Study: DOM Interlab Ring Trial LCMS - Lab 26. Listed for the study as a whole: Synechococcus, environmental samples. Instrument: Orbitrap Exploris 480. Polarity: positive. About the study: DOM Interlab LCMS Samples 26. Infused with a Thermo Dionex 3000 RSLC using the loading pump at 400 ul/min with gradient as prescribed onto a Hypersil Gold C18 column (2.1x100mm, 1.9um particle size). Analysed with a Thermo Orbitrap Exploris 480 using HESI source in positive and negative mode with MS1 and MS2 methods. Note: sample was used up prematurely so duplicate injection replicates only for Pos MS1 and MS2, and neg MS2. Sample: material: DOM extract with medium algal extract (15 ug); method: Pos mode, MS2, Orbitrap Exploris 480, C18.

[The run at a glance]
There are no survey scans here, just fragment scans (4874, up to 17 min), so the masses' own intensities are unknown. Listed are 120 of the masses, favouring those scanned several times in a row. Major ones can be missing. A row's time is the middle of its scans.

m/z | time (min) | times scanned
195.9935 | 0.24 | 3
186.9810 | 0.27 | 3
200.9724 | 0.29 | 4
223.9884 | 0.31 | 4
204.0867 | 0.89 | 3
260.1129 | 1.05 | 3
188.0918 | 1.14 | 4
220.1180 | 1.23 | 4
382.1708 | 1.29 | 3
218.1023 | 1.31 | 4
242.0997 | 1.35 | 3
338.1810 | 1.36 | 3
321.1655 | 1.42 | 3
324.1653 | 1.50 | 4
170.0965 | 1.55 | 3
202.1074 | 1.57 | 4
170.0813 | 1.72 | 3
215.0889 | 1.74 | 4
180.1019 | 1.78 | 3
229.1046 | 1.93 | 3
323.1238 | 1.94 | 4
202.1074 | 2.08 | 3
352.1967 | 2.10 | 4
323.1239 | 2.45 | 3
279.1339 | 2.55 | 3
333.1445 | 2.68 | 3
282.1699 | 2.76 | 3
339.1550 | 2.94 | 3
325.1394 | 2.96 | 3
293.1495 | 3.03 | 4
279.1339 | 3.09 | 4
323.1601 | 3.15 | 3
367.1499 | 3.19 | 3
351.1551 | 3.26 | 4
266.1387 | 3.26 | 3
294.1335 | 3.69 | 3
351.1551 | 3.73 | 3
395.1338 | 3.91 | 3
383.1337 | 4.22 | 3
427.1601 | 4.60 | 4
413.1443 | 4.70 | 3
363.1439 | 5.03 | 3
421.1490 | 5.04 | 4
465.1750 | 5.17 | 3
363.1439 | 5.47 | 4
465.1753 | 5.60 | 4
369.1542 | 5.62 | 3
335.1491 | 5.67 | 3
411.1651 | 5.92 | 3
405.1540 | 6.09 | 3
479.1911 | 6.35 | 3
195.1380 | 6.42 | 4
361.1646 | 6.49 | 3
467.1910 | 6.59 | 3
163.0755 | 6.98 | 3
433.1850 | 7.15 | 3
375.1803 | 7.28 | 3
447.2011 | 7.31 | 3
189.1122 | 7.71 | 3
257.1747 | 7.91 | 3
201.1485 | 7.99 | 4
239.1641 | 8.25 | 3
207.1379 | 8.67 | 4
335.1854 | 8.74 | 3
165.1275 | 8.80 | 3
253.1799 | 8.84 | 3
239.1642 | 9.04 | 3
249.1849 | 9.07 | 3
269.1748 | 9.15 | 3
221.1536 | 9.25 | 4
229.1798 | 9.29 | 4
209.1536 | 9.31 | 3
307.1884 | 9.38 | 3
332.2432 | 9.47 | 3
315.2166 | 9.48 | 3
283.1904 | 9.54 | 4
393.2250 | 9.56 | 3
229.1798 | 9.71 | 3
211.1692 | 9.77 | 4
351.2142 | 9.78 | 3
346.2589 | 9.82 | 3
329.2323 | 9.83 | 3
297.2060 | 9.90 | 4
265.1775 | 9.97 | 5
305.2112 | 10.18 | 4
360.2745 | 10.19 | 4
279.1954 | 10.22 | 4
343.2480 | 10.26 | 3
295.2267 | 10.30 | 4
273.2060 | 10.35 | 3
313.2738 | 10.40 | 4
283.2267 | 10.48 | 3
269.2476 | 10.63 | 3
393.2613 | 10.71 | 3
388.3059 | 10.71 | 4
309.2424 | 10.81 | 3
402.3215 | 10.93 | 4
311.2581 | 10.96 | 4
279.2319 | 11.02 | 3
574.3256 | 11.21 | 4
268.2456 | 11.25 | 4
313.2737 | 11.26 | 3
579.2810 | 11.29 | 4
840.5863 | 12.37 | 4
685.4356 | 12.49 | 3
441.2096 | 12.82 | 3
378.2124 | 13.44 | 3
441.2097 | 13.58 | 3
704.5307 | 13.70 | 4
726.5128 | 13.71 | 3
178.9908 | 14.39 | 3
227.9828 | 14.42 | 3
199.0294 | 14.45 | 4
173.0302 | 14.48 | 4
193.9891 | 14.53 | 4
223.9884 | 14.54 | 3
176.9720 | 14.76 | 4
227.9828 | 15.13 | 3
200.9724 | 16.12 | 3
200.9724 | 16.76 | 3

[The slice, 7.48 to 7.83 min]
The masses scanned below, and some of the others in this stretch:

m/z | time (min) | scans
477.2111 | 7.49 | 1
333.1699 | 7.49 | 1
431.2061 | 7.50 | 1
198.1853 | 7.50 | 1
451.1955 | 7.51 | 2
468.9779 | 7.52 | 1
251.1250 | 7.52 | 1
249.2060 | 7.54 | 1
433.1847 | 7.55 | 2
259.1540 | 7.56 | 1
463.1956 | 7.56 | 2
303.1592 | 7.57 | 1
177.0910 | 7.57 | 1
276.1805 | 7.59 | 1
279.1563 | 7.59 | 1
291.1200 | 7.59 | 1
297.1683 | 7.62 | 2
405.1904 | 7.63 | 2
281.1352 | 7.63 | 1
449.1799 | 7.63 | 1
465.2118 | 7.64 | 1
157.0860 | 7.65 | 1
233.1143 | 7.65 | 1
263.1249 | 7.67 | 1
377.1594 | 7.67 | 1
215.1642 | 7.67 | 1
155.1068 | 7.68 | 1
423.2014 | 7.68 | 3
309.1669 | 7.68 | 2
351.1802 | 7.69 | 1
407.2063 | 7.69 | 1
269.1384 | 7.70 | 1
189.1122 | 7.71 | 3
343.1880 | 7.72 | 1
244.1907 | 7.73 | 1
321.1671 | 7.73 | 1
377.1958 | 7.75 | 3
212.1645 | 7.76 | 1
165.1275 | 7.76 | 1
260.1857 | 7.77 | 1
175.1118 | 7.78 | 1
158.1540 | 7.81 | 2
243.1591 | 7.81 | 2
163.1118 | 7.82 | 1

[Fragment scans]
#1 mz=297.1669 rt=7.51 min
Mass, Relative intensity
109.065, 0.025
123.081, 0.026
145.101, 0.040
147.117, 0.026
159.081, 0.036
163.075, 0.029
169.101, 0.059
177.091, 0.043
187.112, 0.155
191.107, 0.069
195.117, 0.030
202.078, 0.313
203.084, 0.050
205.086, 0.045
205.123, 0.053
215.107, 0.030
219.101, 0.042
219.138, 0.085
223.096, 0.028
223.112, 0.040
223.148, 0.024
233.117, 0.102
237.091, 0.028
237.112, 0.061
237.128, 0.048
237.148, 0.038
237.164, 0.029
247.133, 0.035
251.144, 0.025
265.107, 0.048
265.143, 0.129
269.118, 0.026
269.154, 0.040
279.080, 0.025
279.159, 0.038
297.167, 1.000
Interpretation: By mass alone: 169.101 C13H13+, 147.117 C11H15+, 145.101 C11H13+.

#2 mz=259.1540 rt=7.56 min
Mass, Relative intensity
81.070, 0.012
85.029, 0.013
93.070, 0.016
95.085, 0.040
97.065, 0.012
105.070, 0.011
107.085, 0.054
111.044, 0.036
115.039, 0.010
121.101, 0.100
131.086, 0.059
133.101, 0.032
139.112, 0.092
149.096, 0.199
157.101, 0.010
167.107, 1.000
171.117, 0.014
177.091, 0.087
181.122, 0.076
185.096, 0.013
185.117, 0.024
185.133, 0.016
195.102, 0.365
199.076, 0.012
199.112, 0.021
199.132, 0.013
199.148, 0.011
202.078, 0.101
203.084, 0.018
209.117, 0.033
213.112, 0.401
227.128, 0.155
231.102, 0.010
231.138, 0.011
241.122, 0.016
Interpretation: [M+H]+ of C13H22O5; a weak lead is dimethyl 4-oxoundecanedioate, COC(=O)CCCCCCC(=O)CCC(=O)OC or something close to it.
Possible structures for C13H22O5 [M+H]+ (probability): dimethyl 4-oxoundecanedioate, COC(=O)CCCCCCC(=O)CCC(=O)OC, p=0.14; not listed, p=0.86
Assigned peaks: 227.128 C12H19O4+; 213.112 C11H17O4+; 195.102 C11H15O3+; 181.122 C11H17O2+; 177.091 C11H13O2+; 167.107 C10H15O2+; 149.096 C10H13O+; 139.112 C9H15O+; 131.086 C10H11+; 121.101 C9H13+; 107.085 C8H11+; 95.085 C7H11+

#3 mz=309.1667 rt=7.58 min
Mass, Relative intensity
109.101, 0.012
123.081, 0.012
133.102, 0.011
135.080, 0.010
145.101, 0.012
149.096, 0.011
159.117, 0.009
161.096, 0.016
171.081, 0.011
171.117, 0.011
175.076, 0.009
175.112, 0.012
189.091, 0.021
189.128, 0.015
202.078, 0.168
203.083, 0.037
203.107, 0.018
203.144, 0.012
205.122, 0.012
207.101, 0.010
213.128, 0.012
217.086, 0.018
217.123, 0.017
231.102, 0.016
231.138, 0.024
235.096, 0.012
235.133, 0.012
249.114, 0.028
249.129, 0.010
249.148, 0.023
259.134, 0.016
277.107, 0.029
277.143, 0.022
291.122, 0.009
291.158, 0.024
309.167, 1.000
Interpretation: By mass alone: 171.117 C13H15+, 159.117 C12H15+, 145.101 C11H13+, 133.102 C10H13+, 123.081 C8H11O+, 109.101 C8H13+.

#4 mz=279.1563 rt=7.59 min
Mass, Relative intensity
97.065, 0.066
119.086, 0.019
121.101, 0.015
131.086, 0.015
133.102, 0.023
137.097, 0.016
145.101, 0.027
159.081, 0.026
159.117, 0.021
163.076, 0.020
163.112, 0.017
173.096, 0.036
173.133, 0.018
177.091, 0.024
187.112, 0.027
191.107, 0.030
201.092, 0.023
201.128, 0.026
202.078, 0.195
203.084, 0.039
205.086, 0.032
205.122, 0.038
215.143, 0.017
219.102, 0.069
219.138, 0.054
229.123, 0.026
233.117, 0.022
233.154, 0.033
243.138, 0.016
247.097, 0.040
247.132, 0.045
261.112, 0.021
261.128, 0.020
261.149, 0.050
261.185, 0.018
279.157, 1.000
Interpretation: Ion formula probably C14H24NaO4+. Another ion of the same compound would help confirm this.

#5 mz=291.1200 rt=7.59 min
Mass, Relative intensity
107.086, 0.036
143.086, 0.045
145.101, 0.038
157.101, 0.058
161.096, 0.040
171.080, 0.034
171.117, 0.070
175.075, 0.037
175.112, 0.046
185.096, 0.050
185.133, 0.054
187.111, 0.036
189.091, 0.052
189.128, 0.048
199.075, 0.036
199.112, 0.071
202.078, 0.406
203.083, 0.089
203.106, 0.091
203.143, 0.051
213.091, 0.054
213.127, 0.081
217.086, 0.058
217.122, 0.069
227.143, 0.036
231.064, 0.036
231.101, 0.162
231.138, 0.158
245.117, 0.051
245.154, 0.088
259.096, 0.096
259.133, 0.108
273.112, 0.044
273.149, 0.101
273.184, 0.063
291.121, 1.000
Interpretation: Composition C14H20NaO5+; not identified further. Another ion of the same compound would help confirm this.

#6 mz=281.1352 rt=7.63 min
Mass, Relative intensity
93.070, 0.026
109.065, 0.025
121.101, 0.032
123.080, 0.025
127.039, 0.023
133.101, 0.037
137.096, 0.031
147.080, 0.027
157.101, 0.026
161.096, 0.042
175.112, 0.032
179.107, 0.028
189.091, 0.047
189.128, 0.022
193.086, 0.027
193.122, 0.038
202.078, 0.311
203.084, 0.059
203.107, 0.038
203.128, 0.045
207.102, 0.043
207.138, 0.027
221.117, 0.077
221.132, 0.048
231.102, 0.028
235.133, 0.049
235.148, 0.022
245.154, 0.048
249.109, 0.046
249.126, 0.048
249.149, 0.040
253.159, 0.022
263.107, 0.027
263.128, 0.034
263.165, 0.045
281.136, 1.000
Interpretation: Appears at about the same time as scan 2, and the two masses fit one molecule, C13H22O5, as [M+H]+ there and [M+Na]+ here. From this scan alone: Neutral losses: CH4O to 249.109. By mass alone: 157.101 C12H13+, 137.096 C9H13O+, 127.039 C6H7O3+, 123.080 C8H11O+, 121.101 C9H13+, 109.065 C7H9O+, 93.070 C7H9+.

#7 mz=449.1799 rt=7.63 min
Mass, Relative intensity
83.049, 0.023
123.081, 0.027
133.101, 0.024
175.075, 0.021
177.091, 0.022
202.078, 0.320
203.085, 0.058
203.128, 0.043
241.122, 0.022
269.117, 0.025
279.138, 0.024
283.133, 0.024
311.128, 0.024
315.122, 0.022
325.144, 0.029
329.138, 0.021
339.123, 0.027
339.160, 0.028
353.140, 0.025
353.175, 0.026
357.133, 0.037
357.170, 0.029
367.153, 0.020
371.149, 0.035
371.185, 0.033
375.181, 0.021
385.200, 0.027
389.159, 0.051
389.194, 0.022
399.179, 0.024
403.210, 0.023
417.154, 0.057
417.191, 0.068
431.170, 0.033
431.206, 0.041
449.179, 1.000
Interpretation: Formula candidates: C23H29O9+, score 0.85. Top candidate: [M+H]+ of C23H28O9. If C23H29O9+: fragment formulas: 431.170 C23H27O8+, 417.154 C22H25O8+, 389.159 C21H25O7+, 371.185 C22H27O5+, 371.149 C21H23O6+, 357.170 C21H25O5+, 357.133 C20H21O6+, 353.175 C22H25O4+, 339.160 C21H23O4+, 339.123 C20H19O5+, 329.138 C19H21O5+, 325.144 C20H21O4+, 315.122 C18H19O5+, 311.128 C19H19O4+, 283.133 C18H19O3+, 279.138 C19H19O2+, 269.117 C17H17O3+, 241.122 C16H17O2+, 203.128 C10H19O4+, 177.091 C11H13O2+, 175.075 C11H11O2+, 133.101 C10H13+, 123.081 C8H11O+, 83.049 C5H7O+. Neutral losses: H2O to 431.170, CH4O to 417.154, C2H4O2 to 389.159.

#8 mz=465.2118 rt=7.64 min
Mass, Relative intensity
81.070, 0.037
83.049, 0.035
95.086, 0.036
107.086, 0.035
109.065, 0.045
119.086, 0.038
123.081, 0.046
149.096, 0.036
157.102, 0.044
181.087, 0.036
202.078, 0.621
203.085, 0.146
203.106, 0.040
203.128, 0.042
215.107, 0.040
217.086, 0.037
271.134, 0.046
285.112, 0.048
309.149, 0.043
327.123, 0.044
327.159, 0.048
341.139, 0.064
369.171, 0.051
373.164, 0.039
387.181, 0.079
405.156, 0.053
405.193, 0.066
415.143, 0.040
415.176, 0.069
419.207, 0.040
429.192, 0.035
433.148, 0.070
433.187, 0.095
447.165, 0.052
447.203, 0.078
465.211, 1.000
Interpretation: Ion formula probably C24H33O9+.
Assigned peaks: 465.211 C24H33O9+ precursor; 433.187 C23H29O8+; 429.192 C24H29O7+; 419.207 C23H31O7+; 415.176 C23H27O7+; 387.181 C22H27O6+; 373.164 C21H25O6+; 327.159 C20H23O4+; 285.112 C17H17O4+; 271.134 C17H19O3+; 217.086 C13H13O3+; 215.107 C14H15O2+; 203.128 C10H19O4+; 203.106 C13H15O2+; 157.102 C12H13+; 149.096 C10H13O+; 123.081 C8H11O+; 119.086 C9H11+; 109.065 C7H9O+; 107.086 C8H11+; 95.086 C7H11+; 83.049 C5H7O+; 81.070 C6H9+

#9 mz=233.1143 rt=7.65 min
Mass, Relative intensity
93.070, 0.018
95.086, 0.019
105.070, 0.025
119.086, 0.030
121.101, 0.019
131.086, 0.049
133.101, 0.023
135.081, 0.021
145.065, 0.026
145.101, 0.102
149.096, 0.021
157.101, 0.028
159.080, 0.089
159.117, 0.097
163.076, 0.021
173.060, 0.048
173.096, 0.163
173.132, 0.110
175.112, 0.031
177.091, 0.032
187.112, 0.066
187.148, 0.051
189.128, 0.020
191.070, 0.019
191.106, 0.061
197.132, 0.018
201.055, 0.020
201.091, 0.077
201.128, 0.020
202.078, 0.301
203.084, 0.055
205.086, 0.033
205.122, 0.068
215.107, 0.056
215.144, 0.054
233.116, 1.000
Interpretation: Composition C12H18NaO3+; not identified further. Another ion of the same compound would help confirm this.

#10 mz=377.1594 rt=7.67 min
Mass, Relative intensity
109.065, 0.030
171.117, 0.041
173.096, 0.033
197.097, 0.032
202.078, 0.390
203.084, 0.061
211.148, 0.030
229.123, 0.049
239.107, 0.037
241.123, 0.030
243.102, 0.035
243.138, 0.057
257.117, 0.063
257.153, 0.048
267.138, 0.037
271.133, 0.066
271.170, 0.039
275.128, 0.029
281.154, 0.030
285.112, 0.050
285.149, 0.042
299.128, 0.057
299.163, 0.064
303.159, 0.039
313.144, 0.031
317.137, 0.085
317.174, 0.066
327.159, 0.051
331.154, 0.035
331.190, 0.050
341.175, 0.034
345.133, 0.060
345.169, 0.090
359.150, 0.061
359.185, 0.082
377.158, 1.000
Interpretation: Ion formula probably C20H25O7+. May be an in-source fragment.
Assigned peaks: 377.158 C20H25O7+ precursor; 345.133 C19H21O6+; 331.154 C19H23O5+; 313.144 C19H21O4+; 303.159 C18H23O4+; 299.163 C19H23O3+; 299.128 C18H19O4+; 285.149 C18H21O3+; 285.112 C17H17O4+; 281.154 C19H21O2+; 275.128 C16H19O4+; 271.170 C18H23O2+; 271.133 C17H19O3+; 267.138 C18H19O2+; 257.153 C17H21O2+; 257.117 C16H17O3+; 243.138 C16H19O2+; 243.102 C15H15O3+; 241.123 C16H17O2+; 239.107 C16H15O2+; 229.123 C15H17O2+; 211.148 C16H19+; 197.097 C14H13O+; 173.096 C12H13O+; 171.117 C13H15+; 109.065 C7H9O+

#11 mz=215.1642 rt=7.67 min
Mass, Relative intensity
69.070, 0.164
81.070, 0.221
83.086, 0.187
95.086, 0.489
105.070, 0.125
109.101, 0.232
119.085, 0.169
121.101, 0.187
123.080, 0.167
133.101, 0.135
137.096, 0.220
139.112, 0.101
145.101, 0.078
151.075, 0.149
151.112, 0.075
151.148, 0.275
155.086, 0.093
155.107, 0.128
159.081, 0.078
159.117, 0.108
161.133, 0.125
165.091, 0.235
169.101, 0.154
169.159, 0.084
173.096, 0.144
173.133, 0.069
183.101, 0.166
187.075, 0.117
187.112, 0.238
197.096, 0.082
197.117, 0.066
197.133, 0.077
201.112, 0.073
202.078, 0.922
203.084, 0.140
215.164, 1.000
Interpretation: C12H23O3+; most likely C12H22O3 as [M+H]+. No structure assigned.
Assigned peaks: 215.164 C12H23O3+ precursor; 169.159 C11H21O+; 161.133 C12H17+; 155.107 C9H15O2+; 151.148 C11H19+; 151.112 C10H15O+; 145.101 C11H13+; 139.112 C9H15O+; 137.096 C9H13O+; 133.101 C10H13+; 121.101 C9H13+; 119.085 C9H11+; 109.101 C8H13+; 105.070 C8H9+; 95.086 C7H11+; 83.086 C6H11+; 81.070 C6H9+; 69.070 C5H9+

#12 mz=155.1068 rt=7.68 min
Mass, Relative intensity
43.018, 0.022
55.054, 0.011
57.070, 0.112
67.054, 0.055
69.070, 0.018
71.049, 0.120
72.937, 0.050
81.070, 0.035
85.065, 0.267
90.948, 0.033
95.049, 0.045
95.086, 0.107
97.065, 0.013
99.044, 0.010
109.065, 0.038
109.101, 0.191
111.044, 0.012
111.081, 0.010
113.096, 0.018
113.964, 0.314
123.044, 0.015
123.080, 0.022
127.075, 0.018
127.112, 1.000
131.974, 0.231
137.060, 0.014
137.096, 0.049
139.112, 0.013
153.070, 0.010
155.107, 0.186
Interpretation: Composition C9H15O2+; not identified further.
Assigned peaks: 155.107 C9H15O2+ precursor; 137.096 C9H13O+; 127.112 C8H15O+; 109.101 C8H13+; 95.086 C7H11+; 95.049 C6H7O+; 85.065 C5H9O+; 71.049 C4H7O+; 67.054 C5H7+; 57.070 C4H9+

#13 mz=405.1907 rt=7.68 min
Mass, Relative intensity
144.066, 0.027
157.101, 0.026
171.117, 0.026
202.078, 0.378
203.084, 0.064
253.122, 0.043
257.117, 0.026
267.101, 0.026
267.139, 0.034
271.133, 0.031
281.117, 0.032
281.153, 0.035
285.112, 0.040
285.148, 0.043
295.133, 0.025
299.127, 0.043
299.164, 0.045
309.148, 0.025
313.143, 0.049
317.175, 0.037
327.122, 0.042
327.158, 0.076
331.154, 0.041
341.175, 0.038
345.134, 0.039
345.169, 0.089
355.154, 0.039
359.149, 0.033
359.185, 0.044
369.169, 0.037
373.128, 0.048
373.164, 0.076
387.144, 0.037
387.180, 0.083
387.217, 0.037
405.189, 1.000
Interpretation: C22H29O7+; most likely C22H28O7 as [M+H]+. No structure assigned.
Assigned peaks: 405.189 C22H29O7+ precursor; 387.180 C22H27O6+; 373.164 C21H25O6+; 369.169 C22H25O5+; 359.185 C21H27O5+; 359.149 C20H23O6+; 355.154 C21H23O5+; 345.169 C20H25O5+; 345.134 C19H21O6+; 341.175 C21H25O4+; 331.154 C19H23O5+; 327.158 C20H23O4+; 327.122 C19H19O5+; 317.175 C19H25O4+; 313.143 C19H21O4+; 309.148 C20H21O3+; 299.164 C19H23O3+; 299.127 C18H19O4+; 295.133 C19H19O3+; 285.148 C18H21O3+; 285.112 C17H17O4+; 281.153 C19H21O2+; 271.133 C17H19O3+; 267.139 C18H19O2+; 257.117 C16H17O3+; 253.122 C17H17O2+; 171.117 C13H15+; 157.101 C12H13+

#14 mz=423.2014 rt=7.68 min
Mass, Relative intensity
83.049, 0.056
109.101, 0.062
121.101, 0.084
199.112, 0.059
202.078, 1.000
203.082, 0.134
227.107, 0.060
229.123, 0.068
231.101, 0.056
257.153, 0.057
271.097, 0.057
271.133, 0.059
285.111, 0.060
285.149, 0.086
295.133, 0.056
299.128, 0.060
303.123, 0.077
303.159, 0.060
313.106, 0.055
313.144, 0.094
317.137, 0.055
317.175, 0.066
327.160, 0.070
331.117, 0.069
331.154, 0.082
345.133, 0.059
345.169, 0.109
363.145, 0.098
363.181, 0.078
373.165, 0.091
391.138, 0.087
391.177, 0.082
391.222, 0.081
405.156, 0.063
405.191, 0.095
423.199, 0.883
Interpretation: Composition C22H31O8+; not identified further.
Assigned peaks: 423.199 C22H31O8+ precursor; 405.191 C22H29O7+; 373.165 C21H25O6+; 345.169 C20H25O5+; 345.133 C19H21O6+; 331.154 C19H23O5+; 327.160 C20H23O4+; 317.175 C19H25O4+; 313.144 C19H21O4+; 303.159 C18H23O4+; 303.123 C17H19O5+; 295.133 C19H19O3+; 285.149 C18H21O3+; 271.133 C17H19O3+; 257.153 C17H21O2+; 231.101 C14H15O3+; 229.123 C15H17O2+; 227.107 C15H15O2+; 199.112 C14H15O+; 121.101 C9H13+; 109.101 C8H13+; 83.049 C5H7O+

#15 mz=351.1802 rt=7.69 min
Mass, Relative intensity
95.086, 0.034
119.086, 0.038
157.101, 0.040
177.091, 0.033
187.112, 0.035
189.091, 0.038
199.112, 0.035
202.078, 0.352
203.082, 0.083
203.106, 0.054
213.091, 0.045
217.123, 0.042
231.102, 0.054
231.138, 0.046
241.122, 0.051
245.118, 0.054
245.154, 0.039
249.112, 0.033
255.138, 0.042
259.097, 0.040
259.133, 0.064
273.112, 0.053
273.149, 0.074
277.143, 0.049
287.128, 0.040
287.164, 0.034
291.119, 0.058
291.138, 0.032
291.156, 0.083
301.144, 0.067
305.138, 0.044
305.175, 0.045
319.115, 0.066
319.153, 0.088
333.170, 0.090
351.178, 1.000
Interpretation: Ion formula probably C19H27O6+. Another ion of the same compound would help confirm this.
Assigned peaks: 351.178 C19H27O6+ precursor; 333.170 C19H25O5+; 319.153 C18H23O5+; 305.175 C18H25O4+; 305.138 C17H21O5+; 301.144 C18H21O4+; 287.164 C18H23O3+; 287.128 C17H19O4+; 277.143 C16H21O4+; 273.149 C17H21O3+; 273.112 C16H17O4+; 259.133 C16H19O3+; 255.138 C17H19O2+; 249.112 C14H17O4+; 245.154 C16H21O2+; 245.118 C15H17O3+; 241.122 C16H17O2+; 231.138 C15H19O2+; 231.102 C14H15O3+; 217.123 C14H17O2+; 203.106 C13H15O2+; 199.112 C14H15O+; 189.091 C12H13O2+; 187.112 C13H15O+; 177.091 C11H13O2+; 157.101 C12H13+; 119.086 C9H11+; 95.086 C7H11+

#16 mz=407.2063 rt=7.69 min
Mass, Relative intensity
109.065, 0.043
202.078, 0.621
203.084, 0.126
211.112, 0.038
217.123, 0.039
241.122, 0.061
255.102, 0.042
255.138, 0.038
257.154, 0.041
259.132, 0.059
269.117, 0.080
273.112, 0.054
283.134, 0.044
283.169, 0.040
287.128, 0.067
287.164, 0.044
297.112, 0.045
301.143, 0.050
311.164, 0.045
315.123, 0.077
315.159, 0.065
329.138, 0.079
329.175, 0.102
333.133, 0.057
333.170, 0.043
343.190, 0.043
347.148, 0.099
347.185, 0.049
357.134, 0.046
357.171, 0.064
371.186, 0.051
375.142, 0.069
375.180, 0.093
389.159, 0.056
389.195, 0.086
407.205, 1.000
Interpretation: C22H31O7+; most likely C22H30O7 as [M+H]+. No structure assigned.
Assigned peaks: 407.205 C22H31O7+ precursor; 389.195 C22H29O6+; 375.180 C21H27O6+; 371.186 C22H27O5+; 347.185 C20H27O5+; 343.190 C21H27O4+; 333.170 C19H25O5+; 333.133 C18H21O6+; 329.175 C20H25O4+; 329.138 C19H21O5+; 315.159 C19H23O4+; 311.164 C20H23O3+; 301.143 C18H21O4+; 287.164 C18H23O3+; 287.128 C17H19O4+; 283.169 C19H23O2+; 273.112 C16H17O4+; 259.132 C16H19O3+; 257.154 C17H21O2+; 255.138 C17H19O2+; 241.122 C16H17O2+; 217.123 C14H17O2+; 211.112 C15H15O+; 109.065 C7H9O+

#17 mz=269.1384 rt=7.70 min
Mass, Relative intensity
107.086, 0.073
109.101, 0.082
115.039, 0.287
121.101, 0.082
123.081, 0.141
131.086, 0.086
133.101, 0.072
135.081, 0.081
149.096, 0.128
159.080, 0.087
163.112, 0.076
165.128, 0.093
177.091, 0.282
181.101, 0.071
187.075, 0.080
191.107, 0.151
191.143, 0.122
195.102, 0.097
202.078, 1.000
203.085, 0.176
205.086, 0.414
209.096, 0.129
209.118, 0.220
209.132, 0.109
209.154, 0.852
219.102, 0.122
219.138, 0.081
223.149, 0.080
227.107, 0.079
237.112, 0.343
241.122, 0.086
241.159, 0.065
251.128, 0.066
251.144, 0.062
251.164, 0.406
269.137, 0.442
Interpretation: Neutral losses: CH4O to 237.112, C2H4O2 to 209.118, C6H10O4 to 123.081. By mass alone: 165.128 C11H17O+, 163.112 C11H15O+, 149.096 C10H13O+, 135.081 C9H11O+, 133.101 C10H13+, 131.086 C10H11+, 123.081 C8H11O+, 121.101 C9H13+, 115.039 C5H7O3+, 109.101 C8H13+, 107.086 C8H11+.

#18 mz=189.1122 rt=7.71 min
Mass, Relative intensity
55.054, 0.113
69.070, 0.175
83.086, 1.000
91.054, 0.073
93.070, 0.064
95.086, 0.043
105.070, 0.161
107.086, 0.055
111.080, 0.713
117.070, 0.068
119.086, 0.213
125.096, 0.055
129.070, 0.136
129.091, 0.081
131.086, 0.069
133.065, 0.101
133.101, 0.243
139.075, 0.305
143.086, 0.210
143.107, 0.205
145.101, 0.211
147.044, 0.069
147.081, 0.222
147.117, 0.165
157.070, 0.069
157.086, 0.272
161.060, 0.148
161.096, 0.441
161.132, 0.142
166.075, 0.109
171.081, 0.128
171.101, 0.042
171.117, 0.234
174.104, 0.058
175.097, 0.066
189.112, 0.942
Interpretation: C9H17O4+; most likely C9H16O4 as [M+H]+. No structure assigned.
Possible structures for C9H16O4 [M+H]+ (probability): Suberic acid monomethyl ester, COC(=O)CCCCCCC(=O)O, p=0.08; Azelaic acid, O=C(O)CCCCCCCC(=O)O, p=0.04; not listed, p=0.88
Assigned peaks: 189.112 C9H17O4+ precursor; 175.097 C8H15O4+; 171.101 C9H15O3+; 157.086 C8H13O3+; 143.107 C8H15O2+; 139.075 C8H11O2+; 129.091 C7H13O2+; 125.096 C8H13O+; 117.070 C9H9+; 111.080 C7H11O+; 107.086 C8H11+; 105.070 C8H9+; 95.086 C7H11+; 93.070 C7H9+; 91.054 C7H7+; 83.086 C6H11+; 69.070 C5H9+; 55.054 C4H7+

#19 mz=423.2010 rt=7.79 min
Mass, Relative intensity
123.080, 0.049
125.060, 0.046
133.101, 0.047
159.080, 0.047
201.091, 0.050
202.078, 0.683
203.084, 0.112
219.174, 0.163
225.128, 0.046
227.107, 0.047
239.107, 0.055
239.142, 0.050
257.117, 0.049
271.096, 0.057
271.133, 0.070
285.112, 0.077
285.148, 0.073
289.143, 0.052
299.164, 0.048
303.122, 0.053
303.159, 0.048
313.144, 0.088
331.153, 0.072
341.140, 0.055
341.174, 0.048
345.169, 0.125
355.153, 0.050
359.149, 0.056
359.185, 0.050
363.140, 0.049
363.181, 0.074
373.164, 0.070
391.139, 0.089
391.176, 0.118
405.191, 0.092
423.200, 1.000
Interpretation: Ion formula probably C22H31O8+.
Assigned peaks: 423.200 C22H31O8+ precursor; 405.191 C22H29O7+; 391.176 C21H27O7+; 373.164 C21H25O6+; 359.185 C21H27O5+; 359.149 C20H23O6+; 355.153 C21H23O5+; 345.169 C20H25O5+; 341.174 C21H25O4+; 331.153 C19H23O5+; 313.144 C19H21O4+; 303.159 C18H23O4+; 303.122 C17H19O5+; 299.164 C19H23O3+; 289.143 C17H21O4+; 285.148 C18H21O3+; 271.133 C17H19O3+; 257.117 C16H17O3+; 239.142 C17H19O+; 227.107 C15H15O2+; 225.128 C16H17O+; 219.174 C15H23O+; 201.091 C13H13O2+; 159.080 C11H11O+; 133.101 C10H13+; 125.060 C7H9O2+; 123.080 C8H11O+

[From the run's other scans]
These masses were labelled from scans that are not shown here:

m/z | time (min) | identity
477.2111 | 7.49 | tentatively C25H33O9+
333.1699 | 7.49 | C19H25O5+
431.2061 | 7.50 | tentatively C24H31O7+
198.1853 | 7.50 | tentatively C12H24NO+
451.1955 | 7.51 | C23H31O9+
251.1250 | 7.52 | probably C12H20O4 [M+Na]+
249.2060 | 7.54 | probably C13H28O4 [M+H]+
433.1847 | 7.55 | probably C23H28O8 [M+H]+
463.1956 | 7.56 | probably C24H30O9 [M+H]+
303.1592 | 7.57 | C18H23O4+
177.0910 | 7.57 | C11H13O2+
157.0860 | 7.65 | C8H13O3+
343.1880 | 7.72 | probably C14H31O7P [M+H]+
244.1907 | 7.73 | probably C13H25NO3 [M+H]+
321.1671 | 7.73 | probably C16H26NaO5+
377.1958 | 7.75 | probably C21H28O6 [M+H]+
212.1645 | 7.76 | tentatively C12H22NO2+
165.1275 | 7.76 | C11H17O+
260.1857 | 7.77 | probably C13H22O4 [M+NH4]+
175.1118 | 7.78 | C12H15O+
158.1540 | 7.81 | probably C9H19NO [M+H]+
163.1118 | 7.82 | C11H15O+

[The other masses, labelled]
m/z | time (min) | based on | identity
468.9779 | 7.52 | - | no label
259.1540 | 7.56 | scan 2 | tentatively dimethyl 4-oxoundecanedioate or an isomer, C13H22O5 [M+H]+
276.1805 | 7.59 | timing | probably [M+NH4]+ of the molecule that gives 259.1540 (tentatively dimethyl 4-oxoundecanedioate or an isomer)
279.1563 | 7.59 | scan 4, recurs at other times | tentatively C14H24NaO4+ (perhaps background, or a peak's tail)
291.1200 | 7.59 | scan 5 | probably C14H20NaO5+
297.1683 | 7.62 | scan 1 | no label
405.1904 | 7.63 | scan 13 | probably C22H28O7 [M+H]+
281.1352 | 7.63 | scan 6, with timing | probably [M+Na]+ of the molecule that gives 259.1540 (tentatively dimethyl 4-oxoundecanedioate or an isomer)
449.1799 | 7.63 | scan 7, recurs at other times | no label (perhaps background, or a peak's tail)
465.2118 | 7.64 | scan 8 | tentatively C24H33O9+
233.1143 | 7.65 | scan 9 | probably C12H18NaO3+
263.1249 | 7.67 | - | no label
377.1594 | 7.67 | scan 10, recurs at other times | tentatively C20H25O7+ (perhaps background, or a peak's tail)
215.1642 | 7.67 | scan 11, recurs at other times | probably C12H22O3 [M+H]+ (perhaps background, or a peak's tail)
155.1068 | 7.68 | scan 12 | C9H15O2+
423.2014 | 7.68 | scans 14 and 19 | C22H31O8+
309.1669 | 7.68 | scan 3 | no label
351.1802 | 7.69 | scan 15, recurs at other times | tentatively C19H27O6+ (perhaps background, or a peak's tail)
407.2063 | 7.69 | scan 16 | probably C22H30O7 [M+H]+
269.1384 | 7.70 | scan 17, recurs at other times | no label (perhaps background, or a peak's tail)
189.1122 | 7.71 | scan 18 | probably C9H16O4 [M+H]+
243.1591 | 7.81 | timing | probably [M+H]+ of the molecule that gives 260.1857 (C13H22O4)

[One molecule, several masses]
- At 7.56 min, 3 masses probably come from one molecule, tentatively dimethyl 4-oxoundecanedioate or an isomer (C13H22O5): 259.1540 [M+H]+, 281.1352 [M+Na]+ and 276.1805 [M+NH4]+.
- At 7.77 min, 2 masses probably come from one molecule, C13H22O4: 260.1857 [M+NH4]+ and 243.1591 [M+H]+.